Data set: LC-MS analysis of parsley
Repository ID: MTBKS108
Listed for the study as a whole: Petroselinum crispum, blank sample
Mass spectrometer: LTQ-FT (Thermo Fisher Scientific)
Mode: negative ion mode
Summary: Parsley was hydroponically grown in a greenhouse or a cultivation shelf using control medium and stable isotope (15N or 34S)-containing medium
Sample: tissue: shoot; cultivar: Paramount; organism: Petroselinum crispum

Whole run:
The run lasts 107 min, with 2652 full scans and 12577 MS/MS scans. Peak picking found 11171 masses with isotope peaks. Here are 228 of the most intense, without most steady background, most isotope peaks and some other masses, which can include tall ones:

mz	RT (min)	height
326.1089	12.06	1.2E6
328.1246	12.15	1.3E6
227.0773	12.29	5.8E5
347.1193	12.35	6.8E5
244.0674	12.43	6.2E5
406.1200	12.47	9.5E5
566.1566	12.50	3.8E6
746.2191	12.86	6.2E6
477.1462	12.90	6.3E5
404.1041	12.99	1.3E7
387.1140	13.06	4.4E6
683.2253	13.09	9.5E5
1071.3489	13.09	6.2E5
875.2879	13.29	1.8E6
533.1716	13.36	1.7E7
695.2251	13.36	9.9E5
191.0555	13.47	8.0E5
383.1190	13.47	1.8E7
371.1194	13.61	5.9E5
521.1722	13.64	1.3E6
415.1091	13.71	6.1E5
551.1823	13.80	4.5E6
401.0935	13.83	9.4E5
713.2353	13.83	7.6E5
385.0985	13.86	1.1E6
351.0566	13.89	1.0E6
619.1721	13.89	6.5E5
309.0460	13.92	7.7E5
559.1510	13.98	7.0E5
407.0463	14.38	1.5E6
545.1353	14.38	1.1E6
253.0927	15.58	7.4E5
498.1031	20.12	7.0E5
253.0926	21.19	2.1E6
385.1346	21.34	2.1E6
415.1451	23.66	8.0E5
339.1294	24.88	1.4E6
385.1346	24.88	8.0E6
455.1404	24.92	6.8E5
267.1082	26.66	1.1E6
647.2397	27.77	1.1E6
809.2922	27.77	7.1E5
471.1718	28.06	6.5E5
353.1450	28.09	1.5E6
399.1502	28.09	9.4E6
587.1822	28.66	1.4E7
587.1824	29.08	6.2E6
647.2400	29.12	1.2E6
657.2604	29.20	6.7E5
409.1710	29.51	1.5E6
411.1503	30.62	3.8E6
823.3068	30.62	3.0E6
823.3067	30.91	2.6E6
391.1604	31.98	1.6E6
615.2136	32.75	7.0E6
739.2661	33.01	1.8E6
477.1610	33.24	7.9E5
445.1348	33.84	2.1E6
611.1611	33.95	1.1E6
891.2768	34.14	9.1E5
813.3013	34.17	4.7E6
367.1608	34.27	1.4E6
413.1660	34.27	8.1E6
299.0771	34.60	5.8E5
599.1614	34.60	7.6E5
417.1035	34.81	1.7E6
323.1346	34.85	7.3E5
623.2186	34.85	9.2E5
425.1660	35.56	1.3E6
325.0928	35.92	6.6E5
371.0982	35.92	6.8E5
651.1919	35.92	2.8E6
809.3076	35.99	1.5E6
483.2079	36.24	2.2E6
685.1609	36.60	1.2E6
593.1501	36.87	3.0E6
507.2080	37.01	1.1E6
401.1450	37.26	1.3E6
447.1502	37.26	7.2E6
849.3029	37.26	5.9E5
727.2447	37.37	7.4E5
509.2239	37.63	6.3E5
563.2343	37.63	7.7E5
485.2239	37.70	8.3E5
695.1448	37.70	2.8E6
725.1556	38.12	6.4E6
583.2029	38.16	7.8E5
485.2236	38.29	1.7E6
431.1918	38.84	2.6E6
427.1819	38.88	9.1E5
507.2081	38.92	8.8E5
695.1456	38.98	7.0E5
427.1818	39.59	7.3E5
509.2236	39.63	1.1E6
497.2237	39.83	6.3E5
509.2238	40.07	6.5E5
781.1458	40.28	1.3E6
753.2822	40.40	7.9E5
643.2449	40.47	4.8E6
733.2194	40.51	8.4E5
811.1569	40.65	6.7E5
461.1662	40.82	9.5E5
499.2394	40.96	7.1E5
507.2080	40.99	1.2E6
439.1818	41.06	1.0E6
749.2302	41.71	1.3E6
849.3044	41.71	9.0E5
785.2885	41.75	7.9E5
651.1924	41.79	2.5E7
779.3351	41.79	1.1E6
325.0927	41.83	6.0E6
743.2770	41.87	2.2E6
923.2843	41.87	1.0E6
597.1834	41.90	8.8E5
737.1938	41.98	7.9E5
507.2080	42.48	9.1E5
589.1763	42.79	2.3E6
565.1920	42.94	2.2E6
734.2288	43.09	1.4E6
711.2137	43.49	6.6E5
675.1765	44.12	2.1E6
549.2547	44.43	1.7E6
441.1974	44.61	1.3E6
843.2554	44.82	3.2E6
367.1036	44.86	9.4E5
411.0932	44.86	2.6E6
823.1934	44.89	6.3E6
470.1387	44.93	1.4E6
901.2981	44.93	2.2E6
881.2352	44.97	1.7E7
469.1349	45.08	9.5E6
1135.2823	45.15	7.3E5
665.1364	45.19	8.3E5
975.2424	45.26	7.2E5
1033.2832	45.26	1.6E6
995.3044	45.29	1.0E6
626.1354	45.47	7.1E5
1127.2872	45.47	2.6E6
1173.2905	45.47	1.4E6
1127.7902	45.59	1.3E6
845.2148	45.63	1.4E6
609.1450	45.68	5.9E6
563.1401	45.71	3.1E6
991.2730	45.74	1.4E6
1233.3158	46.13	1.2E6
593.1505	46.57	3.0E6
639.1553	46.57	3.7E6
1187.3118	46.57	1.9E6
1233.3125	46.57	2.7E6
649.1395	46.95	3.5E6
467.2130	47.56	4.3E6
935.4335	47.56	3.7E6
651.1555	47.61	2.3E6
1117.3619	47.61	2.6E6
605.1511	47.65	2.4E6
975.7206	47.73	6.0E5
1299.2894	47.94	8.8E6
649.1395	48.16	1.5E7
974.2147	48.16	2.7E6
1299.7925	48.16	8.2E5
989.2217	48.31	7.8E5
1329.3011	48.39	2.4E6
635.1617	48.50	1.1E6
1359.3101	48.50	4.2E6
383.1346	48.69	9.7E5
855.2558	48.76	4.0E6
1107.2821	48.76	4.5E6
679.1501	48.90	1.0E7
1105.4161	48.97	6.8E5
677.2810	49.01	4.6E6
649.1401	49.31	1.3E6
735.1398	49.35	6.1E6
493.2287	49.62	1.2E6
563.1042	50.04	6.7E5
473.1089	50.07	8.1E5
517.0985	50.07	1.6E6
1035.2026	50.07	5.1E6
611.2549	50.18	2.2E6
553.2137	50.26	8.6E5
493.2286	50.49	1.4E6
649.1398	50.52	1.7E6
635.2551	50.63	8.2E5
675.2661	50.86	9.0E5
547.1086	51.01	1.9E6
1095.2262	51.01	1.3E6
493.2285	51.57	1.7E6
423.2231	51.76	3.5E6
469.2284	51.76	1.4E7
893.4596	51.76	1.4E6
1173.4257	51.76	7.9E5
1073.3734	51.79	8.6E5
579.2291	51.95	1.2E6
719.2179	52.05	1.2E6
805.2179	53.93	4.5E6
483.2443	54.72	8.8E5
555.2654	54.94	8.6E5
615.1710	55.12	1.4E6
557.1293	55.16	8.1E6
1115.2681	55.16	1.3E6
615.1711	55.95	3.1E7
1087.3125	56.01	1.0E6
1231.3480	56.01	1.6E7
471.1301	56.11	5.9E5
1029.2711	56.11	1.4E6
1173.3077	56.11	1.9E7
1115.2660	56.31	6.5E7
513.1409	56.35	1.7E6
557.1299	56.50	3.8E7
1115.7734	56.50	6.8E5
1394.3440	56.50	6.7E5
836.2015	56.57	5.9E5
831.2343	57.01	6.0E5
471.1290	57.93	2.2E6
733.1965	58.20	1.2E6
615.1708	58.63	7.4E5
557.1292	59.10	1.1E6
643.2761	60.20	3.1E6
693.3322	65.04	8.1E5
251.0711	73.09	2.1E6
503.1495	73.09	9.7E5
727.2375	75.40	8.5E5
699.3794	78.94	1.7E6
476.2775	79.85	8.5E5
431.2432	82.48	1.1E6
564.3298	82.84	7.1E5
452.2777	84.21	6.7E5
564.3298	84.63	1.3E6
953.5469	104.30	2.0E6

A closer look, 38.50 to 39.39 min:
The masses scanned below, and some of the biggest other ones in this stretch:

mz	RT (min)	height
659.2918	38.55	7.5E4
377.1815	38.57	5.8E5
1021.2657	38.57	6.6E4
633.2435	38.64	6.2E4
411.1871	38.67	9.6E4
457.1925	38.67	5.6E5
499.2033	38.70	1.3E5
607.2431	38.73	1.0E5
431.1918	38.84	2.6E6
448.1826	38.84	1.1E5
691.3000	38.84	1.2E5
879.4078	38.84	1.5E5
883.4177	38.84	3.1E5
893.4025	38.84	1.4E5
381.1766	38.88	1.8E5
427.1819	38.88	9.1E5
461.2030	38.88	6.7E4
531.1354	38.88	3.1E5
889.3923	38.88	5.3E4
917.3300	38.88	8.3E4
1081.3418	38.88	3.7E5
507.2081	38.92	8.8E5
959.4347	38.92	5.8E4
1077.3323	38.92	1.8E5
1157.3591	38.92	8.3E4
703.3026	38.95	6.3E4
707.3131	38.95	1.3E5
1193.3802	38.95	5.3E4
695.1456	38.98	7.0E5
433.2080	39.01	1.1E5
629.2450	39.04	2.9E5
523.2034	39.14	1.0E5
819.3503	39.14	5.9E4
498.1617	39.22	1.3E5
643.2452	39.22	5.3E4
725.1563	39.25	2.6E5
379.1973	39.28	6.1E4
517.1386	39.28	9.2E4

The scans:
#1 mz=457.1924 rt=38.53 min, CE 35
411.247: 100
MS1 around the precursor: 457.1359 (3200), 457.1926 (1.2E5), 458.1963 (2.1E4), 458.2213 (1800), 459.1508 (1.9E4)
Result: Best ion formula, uncertain: C18H33O13-. This ion alone may not settle the call. Much of the strong signal is not assigned to this ion.

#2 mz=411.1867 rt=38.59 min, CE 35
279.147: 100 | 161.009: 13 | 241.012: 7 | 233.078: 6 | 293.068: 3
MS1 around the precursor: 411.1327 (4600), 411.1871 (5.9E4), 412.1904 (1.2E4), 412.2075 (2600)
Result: Best ion formula, uncertain: C17H31O11-. This scan alone may not settle the call.

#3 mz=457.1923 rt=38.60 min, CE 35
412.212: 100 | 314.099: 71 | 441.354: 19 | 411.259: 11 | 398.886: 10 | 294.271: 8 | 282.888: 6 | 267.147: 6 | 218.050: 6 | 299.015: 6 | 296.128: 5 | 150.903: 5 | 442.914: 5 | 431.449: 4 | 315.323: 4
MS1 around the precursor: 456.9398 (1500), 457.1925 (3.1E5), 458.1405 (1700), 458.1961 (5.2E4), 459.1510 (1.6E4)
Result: Best ion formula, uncertain: C18H33O13-. This ion alone may not settle the call. Much of the strong signal is not assigned to this ion.

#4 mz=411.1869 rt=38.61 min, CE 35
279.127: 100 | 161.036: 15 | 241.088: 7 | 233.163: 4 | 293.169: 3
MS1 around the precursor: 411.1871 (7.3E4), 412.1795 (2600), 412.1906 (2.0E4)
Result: Best ion formula, uncertain: C17H31O11-. This scan alone may not settle the call. Much of the strong signal is not assigned to this ion.

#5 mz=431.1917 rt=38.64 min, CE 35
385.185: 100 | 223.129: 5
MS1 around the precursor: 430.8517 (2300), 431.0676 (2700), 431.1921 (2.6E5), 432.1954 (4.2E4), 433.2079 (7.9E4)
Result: Best ion formula, uncertain: C20H31O10-.

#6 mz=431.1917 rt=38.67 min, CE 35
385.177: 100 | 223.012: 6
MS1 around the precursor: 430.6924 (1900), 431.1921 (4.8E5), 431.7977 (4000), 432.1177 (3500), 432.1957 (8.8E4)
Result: Best ion formula, uncertain: C20H31O10-. This scan alone may not settle the call. Much of the strong signal is not assigned to this ion.

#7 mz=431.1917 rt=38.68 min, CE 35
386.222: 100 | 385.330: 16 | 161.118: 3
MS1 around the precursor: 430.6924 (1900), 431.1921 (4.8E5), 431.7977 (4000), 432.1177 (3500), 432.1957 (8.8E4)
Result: Best ion formula, uncertain: C20H31O10-. This scan alone may not settle the call. Much of the strong signal is not assigned to this ion.

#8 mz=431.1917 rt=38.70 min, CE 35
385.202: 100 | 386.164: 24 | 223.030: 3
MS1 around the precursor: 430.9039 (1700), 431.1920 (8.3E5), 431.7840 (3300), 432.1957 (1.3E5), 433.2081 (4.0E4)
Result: Best ion formula, uncertain: C20H31O10-. This scan alone may not settle the call. Much of the strong signal is not assigned to this ion.

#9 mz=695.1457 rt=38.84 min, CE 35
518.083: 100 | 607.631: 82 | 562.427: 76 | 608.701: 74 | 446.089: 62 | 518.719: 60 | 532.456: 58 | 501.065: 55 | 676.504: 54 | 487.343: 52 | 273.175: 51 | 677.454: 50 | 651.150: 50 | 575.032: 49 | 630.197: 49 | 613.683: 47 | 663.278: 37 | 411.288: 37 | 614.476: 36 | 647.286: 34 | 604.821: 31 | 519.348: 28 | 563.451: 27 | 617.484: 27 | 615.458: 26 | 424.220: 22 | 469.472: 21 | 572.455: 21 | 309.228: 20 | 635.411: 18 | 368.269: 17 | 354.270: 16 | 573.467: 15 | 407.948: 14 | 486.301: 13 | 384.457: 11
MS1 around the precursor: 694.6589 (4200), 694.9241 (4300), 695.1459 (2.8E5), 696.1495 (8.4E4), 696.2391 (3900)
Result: Best ion formula, uncertain: C30H31O19-. Much of the strong signal is not assigned to this ion.

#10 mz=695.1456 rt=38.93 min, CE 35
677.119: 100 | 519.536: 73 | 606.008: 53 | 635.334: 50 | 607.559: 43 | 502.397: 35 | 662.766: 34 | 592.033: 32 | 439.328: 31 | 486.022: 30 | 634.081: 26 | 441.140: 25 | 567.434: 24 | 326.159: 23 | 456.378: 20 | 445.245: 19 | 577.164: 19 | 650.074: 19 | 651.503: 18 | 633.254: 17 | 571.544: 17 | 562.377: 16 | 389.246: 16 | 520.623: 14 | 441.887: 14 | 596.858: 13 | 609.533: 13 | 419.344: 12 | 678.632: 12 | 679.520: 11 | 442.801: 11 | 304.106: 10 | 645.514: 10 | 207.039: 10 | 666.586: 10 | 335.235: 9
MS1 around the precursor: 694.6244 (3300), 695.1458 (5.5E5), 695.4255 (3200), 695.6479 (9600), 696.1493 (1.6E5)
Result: Best ion formula, uncertain: C30H31O19-. Much of the strong signal is not assigned to this ion.

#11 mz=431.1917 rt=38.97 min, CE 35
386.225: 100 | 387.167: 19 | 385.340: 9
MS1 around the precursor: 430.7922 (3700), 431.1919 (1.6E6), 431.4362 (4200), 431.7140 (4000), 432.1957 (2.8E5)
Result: Best ion formula, uncertain: C20H31O10-. This scan alone may not settle the call. Much of the strong signal is not assigned to this ion.

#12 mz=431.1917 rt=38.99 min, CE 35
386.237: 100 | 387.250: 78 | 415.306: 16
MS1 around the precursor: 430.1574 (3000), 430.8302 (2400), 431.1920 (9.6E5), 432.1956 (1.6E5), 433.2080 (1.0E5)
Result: Best ion formula, uncertain: C20H31O10-. This scan alone may not settle the call. Much of the strong signal is not assigned to this ion.

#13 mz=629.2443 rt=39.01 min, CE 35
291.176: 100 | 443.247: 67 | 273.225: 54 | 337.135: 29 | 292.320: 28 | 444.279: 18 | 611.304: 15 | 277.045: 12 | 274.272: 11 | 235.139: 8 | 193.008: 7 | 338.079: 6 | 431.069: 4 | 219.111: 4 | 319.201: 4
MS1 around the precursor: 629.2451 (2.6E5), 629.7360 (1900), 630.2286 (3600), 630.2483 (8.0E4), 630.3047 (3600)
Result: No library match. Ranked ion formulas (unconfirmed): C37H36F3N2O2S- 0.47.

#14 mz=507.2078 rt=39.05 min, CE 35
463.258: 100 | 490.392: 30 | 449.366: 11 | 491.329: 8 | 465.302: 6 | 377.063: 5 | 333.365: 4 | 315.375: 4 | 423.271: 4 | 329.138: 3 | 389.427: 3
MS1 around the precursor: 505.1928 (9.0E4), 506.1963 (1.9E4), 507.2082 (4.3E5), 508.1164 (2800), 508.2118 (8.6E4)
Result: Best ion formula, uncertain: C22H35O13-. This scan alone may not settle the call. Much of the strong signal is not assigned to this ion.

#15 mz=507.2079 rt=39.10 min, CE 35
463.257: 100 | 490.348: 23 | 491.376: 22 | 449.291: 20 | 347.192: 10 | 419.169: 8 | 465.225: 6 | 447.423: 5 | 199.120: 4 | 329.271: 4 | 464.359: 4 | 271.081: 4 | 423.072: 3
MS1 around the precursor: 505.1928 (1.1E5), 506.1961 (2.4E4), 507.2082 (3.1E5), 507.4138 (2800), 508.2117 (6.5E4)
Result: Best ion formula, uncertain: C22H35O13-. This scan alone may not settle the call. Much of the strong signal is not assigned to this ion.

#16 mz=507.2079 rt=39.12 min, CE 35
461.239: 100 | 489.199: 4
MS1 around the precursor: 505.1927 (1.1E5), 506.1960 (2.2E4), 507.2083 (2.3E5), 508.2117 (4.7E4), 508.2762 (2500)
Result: Best ion formula, uncertain: C22H35O13-. This scan alone may not settle the call. Much of the strong signal is not assigned to this ion.

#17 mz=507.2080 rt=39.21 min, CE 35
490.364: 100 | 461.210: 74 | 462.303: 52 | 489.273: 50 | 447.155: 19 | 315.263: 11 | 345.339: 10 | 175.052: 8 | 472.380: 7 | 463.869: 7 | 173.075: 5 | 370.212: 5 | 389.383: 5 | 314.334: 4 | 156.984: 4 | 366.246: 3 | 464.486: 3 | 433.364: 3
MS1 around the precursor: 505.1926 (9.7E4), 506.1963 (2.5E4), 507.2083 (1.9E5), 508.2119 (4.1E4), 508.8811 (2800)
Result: Best ion formula, uncertain: C22H35O13-. Much of the strong signal is not assigned to this ion.

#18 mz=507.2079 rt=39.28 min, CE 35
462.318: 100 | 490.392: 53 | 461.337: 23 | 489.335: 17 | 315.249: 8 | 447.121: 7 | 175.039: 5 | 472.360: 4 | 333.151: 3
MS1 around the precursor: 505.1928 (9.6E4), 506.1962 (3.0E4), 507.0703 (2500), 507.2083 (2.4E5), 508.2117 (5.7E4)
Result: Best ion formula, uncertain: C22H35O13-. This scan alone may not settle the call. Much of the strong signal is not assigned to this ion.

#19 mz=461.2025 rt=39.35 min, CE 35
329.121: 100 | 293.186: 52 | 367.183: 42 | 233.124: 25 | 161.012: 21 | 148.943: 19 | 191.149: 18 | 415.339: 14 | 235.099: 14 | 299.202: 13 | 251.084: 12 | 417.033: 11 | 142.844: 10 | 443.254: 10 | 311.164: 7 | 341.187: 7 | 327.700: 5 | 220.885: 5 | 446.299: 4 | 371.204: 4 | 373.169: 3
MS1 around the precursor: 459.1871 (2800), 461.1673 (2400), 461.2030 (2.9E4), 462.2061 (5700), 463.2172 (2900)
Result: Best ion formula, uncertain: C21H33O11-. This ion alone may not settle the call. Much of the strong signal is not assigned to this ion.

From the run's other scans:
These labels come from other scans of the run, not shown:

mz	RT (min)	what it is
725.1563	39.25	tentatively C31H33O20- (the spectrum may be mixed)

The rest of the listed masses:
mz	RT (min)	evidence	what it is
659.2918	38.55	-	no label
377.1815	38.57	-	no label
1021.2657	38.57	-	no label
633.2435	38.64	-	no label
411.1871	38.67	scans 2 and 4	tentatively C17H31O11-
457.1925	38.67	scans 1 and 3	tentatively C18H33O13- (the spectrum may be mixed)
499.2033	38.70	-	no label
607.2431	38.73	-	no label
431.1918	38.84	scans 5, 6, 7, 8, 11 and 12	tentatively C20H31O10-
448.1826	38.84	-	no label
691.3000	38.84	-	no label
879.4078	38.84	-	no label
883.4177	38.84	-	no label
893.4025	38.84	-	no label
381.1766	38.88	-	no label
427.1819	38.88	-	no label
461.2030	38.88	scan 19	tentatively C21H33O11- (the spectrum may be mixed)
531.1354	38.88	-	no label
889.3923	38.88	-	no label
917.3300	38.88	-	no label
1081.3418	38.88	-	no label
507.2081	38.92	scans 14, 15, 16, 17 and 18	tentatively C22H35O13- (the spectrum may be mixed)
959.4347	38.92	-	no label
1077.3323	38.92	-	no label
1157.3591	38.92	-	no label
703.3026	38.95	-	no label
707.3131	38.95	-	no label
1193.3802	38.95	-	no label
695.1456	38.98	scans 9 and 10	tentatively C30H31O19- (the spectrum may be mixed)
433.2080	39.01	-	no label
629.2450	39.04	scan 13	no label
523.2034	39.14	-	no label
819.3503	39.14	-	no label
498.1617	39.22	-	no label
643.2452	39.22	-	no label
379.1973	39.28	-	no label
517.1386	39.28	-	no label